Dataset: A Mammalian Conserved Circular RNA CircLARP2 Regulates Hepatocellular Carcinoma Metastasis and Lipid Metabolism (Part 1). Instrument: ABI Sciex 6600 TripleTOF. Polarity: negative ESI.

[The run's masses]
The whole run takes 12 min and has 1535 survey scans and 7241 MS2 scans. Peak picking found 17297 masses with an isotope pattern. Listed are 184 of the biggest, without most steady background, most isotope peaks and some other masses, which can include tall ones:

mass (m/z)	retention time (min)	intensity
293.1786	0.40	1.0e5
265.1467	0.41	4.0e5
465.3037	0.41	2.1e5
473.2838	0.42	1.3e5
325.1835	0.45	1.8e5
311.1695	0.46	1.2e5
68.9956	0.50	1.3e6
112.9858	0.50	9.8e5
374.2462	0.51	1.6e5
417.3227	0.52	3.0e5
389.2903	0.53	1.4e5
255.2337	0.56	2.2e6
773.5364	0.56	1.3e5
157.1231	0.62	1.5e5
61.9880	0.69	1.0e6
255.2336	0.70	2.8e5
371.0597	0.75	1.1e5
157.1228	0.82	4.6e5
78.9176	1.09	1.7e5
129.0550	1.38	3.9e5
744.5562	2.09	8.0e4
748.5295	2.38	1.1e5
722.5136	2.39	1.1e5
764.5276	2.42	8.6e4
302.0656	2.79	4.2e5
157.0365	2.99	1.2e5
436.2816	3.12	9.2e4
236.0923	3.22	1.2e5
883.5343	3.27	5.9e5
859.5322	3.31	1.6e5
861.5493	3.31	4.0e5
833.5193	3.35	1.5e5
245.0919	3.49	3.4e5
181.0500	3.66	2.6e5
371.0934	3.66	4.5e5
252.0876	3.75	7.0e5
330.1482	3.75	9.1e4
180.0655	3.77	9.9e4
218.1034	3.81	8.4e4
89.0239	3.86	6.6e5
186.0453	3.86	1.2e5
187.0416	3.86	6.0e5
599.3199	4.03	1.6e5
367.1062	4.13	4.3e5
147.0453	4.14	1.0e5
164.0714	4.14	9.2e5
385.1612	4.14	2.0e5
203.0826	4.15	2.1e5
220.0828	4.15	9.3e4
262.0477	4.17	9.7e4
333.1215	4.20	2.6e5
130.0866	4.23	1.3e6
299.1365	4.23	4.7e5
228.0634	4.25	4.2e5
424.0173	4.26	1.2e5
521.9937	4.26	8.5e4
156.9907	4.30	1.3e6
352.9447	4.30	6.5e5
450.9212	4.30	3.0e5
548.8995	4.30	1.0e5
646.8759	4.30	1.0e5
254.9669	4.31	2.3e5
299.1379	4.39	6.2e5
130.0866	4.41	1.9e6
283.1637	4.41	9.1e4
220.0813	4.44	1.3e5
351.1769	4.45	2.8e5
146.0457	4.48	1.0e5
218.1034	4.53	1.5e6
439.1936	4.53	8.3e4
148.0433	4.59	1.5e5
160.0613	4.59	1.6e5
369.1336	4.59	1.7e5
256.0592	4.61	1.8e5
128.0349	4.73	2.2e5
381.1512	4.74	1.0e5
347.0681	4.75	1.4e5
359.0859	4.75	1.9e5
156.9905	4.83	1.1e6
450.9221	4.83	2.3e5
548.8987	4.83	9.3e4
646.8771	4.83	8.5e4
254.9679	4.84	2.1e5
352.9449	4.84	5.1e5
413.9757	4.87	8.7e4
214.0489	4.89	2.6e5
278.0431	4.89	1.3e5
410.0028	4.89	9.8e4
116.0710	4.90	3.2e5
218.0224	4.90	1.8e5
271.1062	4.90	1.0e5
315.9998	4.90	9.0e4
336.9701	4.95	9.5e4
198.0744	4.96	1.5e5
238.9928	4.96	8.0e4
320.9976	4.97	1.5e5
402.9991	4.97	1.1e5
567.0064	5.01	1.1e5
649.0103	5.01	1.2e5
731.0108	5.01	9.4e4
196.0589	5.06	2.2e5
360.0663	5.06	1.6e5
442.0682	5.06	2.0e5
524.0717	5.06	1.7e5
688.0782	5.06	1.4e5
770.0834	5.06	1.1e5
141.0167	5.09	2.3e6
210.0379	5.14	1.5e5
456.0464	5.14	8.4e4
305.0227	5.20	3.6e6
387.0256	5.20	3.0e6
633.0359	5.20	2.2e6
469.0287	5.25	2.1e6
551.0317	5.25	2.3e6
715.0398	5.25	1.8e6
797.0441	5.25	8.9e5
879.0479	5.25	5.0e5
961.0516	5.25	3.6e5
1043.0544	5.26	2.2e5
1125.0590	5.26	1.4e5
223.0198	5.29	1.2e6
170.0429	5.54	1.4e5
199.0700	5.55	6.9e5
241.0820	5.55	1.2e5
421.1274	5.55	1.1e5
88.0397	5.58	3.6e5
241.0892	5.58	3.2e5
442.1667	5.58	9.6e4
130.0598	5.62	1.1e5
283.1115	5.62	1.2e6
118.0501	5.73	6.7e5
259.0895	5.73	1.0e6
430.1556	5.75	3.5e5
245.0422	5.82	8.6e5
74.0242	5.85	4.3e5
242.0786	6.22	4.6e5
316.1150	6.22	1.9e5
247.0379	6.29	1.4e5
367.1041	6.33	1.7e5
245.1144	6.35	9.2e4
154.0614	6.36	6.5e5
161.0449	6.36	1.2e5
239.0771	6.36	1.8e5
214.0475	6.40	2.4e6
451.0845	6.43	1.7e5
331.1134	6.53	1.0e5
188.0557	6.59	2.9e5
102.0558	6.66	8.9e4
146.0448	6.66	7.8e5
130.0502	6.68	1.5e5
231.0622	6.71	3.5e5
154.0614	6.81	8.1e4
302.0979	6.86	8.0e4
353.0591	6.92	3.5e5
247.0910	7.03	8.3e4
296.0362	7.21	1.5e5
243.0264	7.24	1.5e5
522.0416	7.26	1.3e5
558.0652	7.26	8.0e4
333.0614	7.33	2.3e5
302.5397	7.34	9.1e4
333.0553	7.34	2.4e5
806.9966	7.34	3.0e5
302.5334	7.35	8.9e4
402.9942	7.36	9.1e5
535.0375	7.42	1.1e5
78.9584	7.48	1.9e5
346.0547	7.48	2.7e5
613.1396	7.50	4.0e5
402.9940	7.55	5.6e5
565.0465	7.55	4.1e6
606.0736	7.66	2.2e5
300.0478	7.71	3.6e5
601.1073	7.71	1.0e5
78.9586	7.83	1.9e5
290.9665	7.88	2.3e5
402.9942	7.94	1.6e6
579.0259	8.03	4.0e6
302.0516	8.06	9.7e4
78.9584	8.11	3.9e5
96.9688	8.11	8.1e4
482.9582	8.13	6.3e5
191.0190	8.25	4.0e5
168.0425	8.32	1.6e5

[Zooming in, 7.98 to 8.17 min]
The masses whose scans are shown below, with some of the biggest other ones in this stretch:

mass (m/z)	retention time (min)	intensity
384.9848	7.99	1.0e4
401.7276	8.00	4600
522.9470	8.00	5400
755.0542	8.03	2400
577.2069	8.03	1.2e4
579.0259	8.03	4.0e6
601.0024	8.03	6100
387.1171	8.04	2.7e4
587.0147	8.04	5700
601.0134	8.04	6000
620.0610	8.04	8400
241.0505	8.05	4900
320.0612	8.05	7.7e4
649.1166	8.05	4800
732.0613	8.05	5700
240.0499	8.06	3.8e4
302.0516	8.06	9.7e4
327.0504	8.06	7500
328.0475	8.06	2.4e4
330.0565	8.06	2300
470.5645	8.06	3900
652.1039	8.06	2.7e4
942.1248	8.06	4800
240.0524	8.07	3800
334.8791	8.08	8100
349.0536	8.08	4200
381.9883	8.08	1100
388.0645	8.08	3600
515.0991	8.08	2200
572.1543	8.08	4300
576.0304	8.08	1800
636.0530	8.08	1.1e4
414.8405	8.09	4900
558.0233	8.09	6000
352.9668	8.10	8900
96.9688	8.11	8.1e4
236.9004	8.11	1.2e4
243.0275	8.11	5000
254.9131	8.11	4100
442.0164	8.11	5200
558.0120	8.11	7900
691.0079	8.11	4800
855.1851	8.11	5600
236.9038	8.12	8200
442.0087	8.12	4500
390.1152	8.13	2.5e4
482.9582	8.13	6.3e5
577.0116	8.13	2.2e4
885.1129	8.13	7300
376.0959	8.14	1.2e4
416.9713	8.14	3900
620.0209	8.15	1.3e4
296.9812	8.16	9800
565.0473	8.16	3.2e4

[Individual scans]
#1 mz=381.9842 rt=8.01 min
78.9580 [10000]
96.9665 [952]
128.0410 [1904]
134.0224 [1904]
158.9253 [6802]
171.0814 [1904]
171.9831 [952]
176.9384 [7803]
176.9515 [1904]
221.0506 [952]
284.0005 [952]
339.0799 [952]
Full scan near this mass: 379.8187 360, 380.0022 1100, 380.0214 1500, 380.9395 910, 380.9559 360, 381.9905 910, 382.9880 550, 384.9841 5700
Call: Reads as inorganic or metal-containing ion. Confidence 0.65.

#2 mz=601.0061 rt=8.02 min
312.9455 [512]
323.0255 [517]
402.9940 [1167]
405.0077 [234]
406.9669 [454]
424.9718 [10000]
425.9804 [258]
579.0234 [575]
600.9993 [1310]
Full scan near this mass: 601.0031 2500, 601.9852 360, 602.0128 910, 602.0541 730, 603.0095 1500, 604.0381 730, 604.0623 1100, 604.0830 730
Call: Best ion formula, uncertain: C15H20N2NaO18P2-. Another ion of the same compound would help confirm this.

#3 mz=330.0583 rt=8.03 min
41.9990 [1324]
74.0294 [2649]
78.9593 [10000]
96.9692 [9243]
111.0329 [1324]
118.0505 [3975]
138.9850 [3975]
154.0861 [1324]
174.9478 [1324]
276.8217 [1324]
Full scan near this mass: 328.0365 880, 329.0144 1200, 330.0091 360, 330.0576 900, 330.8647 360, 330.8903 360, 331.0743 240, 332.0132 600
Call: Reads as inorganic or metal-containing ion. This scan alone may not settle the call. Confidence 0.78.

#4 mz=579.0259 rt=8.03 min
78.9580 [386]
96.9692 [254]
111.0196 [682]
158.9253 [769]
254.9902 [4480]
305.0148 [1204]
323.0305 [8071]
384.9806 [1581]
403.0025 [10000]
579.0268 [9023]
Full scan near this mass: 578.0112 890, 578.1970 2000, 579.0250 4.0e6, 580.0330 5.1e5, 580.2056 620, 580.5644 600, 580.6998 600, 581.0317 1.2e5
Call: Composition C15H21N2O18P2-; not identified further. Confidence 0.94. Class: Pyrimidine nucleotides.
Annotated peaks:
  579.0268 = precursor
  111.0196 = C4H3N2O2-

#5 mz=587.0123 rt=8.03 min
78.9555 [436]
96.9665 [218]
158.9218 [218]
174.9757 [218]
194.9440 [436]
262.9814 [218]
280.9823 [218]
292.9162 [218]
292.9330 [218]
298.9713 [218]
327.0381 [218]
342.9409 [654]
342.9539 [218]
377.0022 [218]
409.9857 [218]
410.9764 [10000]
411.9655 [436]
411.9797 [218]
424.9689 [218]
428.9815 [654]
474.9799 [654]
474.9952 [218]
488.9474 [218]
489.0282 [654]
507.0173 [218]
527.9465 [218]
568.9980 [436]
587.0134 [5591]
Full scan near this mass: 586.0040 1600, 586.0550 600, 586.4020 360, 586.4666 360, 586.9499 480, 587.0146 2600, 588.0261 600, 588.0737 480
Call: Reads as inorganic or metal-containing ion. Confidence 0.65. The spectrum may be mixed.

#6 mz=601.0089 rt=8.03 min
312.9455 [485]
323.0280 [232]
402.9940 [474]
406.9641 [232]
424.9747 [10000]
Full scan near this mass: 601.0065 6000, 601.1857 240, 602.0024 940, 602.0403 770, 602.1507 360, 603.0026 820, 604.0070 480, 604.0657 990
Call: [M+Na-2H]- of C15H22N2O18P2; probably Uridine 5'-diphosphoglucuronic acid, O=C(O)C1OC(OP(=O)(O)OP(=O)(O)OCC2OC(n3ccc(=O)[nH]c3=O)C(O)C2O)C(O)C(O)C1O or a near isomer. Another ion of the same compound would help confirm this. Confidence 0.71.

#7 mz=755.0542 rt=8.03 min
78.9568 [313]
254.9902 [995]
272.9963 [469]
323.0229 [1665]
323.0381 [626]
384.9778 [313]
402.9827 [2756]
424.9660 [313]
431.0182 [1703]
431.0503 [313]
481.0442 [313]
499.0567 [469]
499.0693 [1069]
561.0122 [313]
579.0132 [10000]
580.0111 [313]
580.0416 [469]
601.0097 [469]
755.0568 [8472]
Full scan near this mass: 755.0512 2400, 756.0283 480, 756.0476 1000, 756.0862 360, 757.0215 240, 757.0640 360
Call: C21H29N2O24P2-; most likely C21H30N2O24P2 as [M-H]-. No structure assigned. Confidence 0.83. Class: Pyrimidine nucleotides. This scan alone may not settle the call.

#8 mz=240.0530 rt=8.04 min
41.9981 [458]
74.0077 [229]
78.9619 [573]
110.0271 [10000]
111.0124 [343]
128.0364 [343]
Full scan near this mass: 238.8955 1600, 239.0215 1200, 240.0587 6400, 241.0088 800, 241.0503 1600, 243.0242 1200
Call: Best ion formula, uncertain: C10H10NO6-. This scan alone may not settle the call. Some main peaks are unassigned, so the spectrum may be mixed.

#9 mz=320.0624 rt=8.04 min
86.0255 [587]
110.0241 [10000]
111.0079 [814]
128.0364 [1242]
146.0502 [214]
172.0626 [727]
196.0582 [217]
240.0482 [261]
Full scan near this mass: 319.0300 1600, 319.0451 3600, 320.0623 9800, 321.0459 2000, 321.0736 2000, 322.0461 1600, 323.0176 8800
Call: C11H14NO10-; most likely C11H15NO10 as [M-H]-. No structure assigned. Confidence 1.00.
Annotated peaks:
  172.0626 = C7H10NO4-
  111.0079 = C5H3O3-
  110.0241 = C5H4NO2-
  86.0255 = C3H4NO2-
Chance of each structure for C11H15NO10 [M-H]-:
  O=C(O)CCC(NC(=O)CC(O)(CC(=O)O)C(=O)O)C(=O)O 0.47
  O=C(O)CCC(NC(=O)C(O)(CC(=O)O)CC(=O)O)C(=O)O 0.30
  not listed 0.23

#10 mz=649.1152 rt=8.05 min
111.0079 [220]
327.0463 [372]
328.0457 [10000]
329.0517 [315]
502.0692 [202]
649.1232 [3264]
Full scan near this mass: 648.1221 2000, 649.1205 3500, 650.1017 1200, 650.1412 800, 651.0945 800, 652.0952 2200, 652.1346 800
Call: Best ion formula, uncertain: C20H27N8O13P2-. Confidence 0.50.

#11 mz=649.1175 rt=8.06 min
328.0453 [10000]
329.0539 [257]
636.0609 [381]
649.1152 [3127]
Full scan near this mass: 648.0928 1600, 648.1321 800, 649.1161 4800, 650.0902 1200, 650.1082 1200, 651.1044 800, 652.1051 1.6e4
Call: Best ion formula, uncertain: C20H27N8O13P2-. Confidence 0.50.

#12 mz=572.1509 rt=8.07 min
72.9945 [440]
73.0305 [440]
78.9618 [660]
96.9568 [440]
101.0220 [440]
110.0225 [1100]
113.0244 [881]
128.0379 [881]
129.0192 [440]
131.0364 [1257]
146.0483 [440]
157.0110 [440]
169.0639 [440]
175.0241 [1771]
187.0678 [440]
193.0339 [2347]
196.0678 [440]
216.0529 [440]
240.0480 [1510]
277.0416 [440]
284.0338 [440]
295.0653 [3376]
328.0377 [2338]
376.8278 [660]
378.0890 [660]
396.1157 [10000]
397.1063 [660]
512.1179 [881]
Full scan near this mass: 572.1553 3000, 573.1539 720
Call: Losses from the precursor: C6H8O6 to 396.1157. By mass alone: 113.0244 C5H5O3-.

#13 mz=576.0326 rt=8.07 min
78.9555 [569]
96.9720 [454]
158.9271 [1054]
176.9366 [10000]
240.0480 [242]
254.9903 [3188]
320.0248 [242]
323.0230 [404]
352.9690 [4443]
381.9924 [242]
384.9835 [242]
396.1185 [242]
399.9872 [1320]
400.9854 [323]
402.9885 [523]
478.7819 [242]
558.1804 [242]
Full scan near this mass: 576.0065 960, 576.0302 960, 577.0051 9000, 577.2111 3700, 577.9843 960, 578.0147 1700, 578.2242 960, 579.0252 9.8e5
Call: Reads as inorganic or metal-containing ion. This scan alone may not settle the call. Confidence 0.74.

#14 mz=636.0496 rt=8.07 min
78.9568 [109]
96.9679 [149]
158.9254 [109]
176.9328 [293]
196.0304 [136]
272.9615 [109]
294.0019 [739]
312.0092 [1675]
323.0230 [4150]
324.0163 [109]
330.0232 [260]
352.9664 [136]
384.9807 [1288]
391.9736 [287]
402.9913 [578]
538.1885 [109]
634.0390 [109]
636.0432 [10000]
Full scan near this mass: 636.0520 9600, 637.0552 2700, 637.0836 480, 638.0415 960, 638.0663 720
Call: C17H24N3O19P2-; most likely C17H25N3O19P2 as [M-H]-. No structure assigned. Confidence 0.81.
Chance of each structure for C17H25N3O19P2 [M-H]-:
  O=C(O)C(=O)NC1C(OP(=O)(O)OP(=O)(O)OCC2OC(n3ccc(=O)[nH]c3=O)C(O)C2O)OC(CO)C(O)C1O (in silico) 0.10
  O=C(CO)NC1C(OP(=O)(O)OP(=O)(O)OCC2OC(n3ccc(=O)[nH]c3=O)C(O)C2O)OC(C(=O)O)C(O)C1O (in silico) 0.05
  O=C(O)CNC(=O)C1OC(OP(=O)(O)OP(=O)(O)OCC2OC(n3ccc(=O)[nH]c3=O)C(O)C2O)C(O)C(O)C1O (in silico) 0.03
  not listed 0.82

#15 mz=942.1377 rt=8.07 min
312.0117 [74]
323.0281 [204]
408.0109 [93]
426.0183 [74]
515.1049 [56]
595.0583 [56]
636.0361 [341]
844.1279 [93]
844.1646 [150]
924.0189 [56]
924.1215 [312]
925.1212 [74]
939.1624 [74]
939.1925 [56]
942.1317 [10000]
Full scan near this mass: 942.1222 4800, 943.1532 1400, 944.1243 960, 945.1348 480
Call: Best ion formula, uncertain: C27H43N7O22P3S-. Confidence 0.77.
Annotated peaks:
  942.1317 = precursor
  924.1215 = C27H41N7O21P3S-
  844.1646 = C27H40N7O18P2S-

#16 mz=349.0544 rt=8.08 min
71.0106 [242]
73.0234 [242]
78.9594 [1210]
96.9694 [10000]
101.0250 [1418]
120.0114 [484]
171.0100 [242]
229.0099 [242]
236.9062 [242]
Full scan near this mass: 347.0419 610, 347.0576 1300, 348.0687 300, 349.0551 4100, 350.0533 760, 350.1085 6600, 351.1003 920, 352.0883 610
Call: C9H18O12P-; most likely C9H19O12P as [M-H]-. No structure assigned. Confidence 0.82.
Annotated peaks:
  101.0250 = C4H5O3-
  96.9694 = H2O4P-
  78.9594 = O3P-

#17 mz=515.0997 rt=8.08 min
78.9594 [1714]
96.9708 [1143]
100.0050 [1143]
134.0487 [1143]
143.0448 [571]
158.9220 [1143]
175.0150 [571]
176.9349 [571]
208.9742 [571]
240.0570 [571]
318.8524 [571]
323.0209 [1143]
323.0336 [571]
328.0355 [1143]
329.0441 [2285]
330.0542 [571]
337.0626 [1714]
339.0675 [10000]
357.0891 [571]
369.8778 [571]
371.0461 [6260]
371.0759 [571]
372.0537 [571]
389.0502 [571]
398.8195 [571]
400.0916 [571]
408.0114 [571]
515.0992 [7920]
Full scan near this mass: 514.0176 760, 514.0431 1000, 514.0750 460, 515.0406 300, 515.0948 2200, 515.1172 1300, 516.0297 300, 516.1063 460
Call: Losses from the precursor: C6H8O6 to 339.0675. By mass alone: 143.0448 C5H7N2O3-, 100.0050 C3H2NO3-.

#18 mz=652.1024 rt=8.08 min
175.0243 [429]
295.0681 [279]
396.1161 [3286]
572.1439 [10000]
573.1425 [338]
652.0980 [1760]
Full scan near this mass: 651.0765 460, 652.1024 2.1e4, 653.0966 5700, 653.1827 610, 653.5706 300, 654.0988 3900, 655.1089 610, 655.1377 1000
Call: [M-H]- of C20H31NO21S; a weak lead is CC(=O)NC1C(OC2C(C(=O)O)OC(O)C(O)C2O)OC(CO)C(OS(=O)(=O)O)C1OC1OC(C(=O)O)C(O)C(O)C1O or something close to it. Confidence 0.52.
Annotated peaks:
  652.0980 = precursor
  572.1439 = C20H30NO18-
  175.0243 = C6H7O6-
Chance of each structure for C20H31NO21S [M-H]-:
  (GlcA)2 (GlcNAc)1 (S)1, CC(=O)NC1C(OC2C(C(=O)O)OC(O)C(O)C2O)OC(COS(=O)(=O)O)C(OC2OC(C(=O)O)C(O)C(O)C2O)C1O 0.09
  CC(=O)NC1C(OC2C(C(=O)O)OC(O)C(O)C2O)OC(CO)C(OS(=O)(=O)O)C1OC1OC(C(=O)O)C(O)C(O)C1O 0.09
  CC(=O)NC1C(OC2C(C(=O)O)OC(O)C(O)C2O)OC(CO)C(OC2OC(C(=O)O)C(O)C(O)C2OS(=O)(=O)O)C1O 0.07
  CC(=O)NC1C(OC2C(C(=O)O)OC(O)C(OS(=O)(=O)O)C2O)OC(CO)C(OC2OC(C(=O)O)C(O)C(O)C2O)C1O (in silico) 0.05
  not listed 0.70

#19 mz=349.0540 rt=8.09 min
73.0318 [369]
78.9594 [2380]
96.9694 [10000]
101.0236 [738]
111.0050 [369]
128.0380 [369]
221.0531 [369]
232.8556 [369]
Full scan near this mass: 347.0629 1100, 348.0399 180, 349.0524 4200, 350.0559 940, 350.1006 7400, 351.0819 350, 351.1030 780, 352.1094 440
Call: C9H18O12P-; most likely C9H19O12P as [M-H]-. No structure assigned. Confidence 0.82.
Annotated peaks:
  101.0236 = C4H5O3-
  96.9694 = H2O4P-
  78.9594 = O3P-

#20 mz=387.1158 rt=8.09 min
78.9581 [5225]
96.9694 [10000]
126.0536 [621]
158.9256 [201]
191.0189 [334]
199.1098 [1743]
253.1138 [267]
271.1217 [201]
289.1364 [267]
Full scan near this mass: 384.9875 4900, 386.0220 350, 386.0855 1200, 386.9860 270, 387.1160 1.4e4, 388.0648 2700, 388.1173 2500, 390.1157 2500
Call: C12H24N2O10P-; most likely C12H25N2O10P as [M-H]-. No structure assigned. Confidence 0.96.
Annotated peaks:
  96.9694 = H2O4P-
  78.9581 = O3P-

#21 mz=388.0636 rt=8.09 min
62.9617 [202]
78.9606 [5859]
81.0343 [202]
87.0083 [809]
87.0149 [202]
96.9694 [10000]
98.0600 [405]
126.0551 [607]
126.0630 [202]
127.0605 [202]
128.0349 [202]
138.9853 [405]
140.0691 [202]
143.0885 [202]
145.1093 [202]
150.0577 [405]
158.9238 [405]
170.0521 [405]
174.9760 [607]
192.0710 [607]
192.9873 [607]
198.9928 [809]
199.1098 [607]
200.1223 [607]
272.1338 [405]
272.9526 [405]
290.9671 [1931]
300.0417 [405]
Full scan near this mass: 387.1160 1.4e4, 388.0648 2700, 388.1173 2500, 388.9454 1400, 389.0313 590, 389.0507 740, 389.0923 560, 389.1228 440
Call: C11H19NO12P-; most likely C11H20NO12P as [M-H]-. No structure assigned. This scan alone may not settle the call. Confidence 0.89.
Annotated peaks:
  126.0551 = C6H8NO2-
  98.0600 = C5H8NO-
  96.9694 = H2O4P-
  87.0083 = C3H3O3-
Chance of each structure for C11H20NO12P [M-H]-:
  5-N-Acetyl-9-O-phospho-neuraminic acid, CC(=O)NC1C(O)CC(O)(C(=O)O)OC1C(O)C(O)COP(=O)(O)O 0.33
  CC(=O)NC1C(O)CC(OP(=O)(O)O)(C(=O)O)OC1C(O)C(O)CO 0.08
  CC(=O)NC(C(O)CC(=O)C(=O)O)C(O)C(O)C(O)COP(=O)(O)O 0.03
  not listed 0.56

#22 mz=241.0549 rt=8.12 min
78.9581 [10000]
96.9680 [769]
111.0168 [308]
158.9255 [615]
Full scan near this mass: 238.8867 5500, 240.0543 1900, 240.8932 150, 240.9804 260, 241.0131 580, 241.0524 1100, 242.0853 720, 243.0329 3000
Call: Best ion formula, uncertain: C10H10NO6-. What was isolated is the M+1 isotope of that ion.

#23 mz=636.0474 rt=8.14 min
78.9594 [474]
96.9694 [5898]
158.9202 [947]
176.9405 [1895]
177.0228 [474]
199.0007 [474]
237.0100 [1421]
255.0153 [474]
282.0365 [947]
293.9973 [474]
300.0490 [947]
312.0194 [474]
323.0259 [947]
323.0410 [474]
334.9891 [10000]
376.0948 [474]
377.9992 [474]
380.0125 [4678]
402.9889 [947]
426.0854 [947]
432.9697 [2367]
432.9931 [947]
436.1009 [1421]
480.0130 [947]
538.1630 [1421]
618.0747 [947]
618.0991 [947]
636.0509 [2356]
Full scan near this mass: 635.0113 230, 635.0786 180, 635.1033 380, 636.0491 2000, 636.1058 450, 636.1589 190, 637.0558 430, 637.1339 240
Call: Best ion formula, uncertain: C17H24N3O19P2-. This scan alone may not settle the call. Confidence 0.81.
Annotated peaks:
  636.0509 = precursor
  432.9697 = C9H11N2O14P2-
  96.9694 = H2O4P-
  78.9594 = O3P-

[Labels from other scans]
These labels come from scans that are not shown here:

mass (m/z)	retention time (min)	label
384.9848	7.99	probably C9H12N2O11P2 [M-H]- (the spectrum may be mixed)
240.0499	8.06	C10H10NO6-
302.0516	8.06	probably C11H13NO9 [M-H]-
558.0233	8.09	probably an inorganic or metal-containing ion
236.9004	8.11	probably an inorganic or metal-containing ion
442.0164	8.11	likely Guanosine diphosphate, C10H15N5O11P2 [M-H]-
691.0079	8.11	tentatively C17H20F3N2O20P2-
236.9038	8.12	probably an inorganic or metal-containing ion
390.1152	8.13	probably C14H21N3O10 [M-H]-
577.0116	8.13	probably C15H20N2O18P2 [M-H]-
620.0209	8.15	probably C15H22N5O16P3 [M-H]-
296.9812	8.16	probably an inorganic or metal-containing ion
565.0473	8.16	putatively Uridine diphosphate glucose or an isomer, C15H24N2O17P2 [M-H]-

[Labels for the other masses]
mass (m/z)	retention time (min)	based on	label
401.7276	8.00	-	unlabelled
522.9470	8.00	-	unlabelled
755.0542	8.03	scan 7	probably C21H30N2O24P2 [M-H]-
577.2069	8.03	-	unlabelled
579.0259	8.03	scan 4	C15H21N2O18P2-
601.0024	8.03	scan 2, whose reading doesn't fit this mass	unlabelled
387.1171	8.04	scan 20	probably C12H25N2O10P [M-H]-
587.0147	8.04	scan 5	probably an inorganic or metal-containing ion
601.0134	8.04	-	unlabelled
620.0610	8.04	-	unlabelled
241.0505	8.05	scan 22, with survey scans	probably an isotope peak of 240.0499
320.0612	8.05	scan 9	probably C11H15NO10 [M-H]-
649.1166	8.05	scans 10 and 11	tentatively C20H27N8O13P2-
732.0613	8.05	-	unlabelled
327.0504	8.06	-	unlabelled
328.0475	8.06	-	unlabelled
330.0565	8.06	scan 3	probably an inorganic or metal-containing ion
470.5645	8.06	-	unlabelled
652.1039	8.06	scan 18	tentatively CC(=O)NC1C(OC2C(C(=O)O)OC(O)C(O)C2O)OC(CO)C(OS(=O)(=O)O)C1OC1OC(C(=O)O)C(O)C(O)C1O or an isomer, C20H31NO21S [M-H]-
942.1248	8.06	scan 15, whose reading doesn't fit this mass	unlabelled
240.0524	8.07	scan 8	tentatively C10H10NO6- (the spectrum may be mixed)
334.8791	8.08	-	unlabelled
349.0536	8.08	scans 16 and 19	probably C9H19O12P [M-H]-
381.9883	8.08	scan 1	probably an inorganic or metal-containing ion
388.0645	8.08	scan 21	probably C11H20NO12P [M-H]-
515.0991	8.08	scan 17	unlabelled
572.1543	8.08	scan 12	unlabelled
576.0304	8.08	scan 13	probably an inorganic or metal-containing ion
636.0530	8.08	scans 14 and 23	probably C17H25N3O19P2 [M-H]-
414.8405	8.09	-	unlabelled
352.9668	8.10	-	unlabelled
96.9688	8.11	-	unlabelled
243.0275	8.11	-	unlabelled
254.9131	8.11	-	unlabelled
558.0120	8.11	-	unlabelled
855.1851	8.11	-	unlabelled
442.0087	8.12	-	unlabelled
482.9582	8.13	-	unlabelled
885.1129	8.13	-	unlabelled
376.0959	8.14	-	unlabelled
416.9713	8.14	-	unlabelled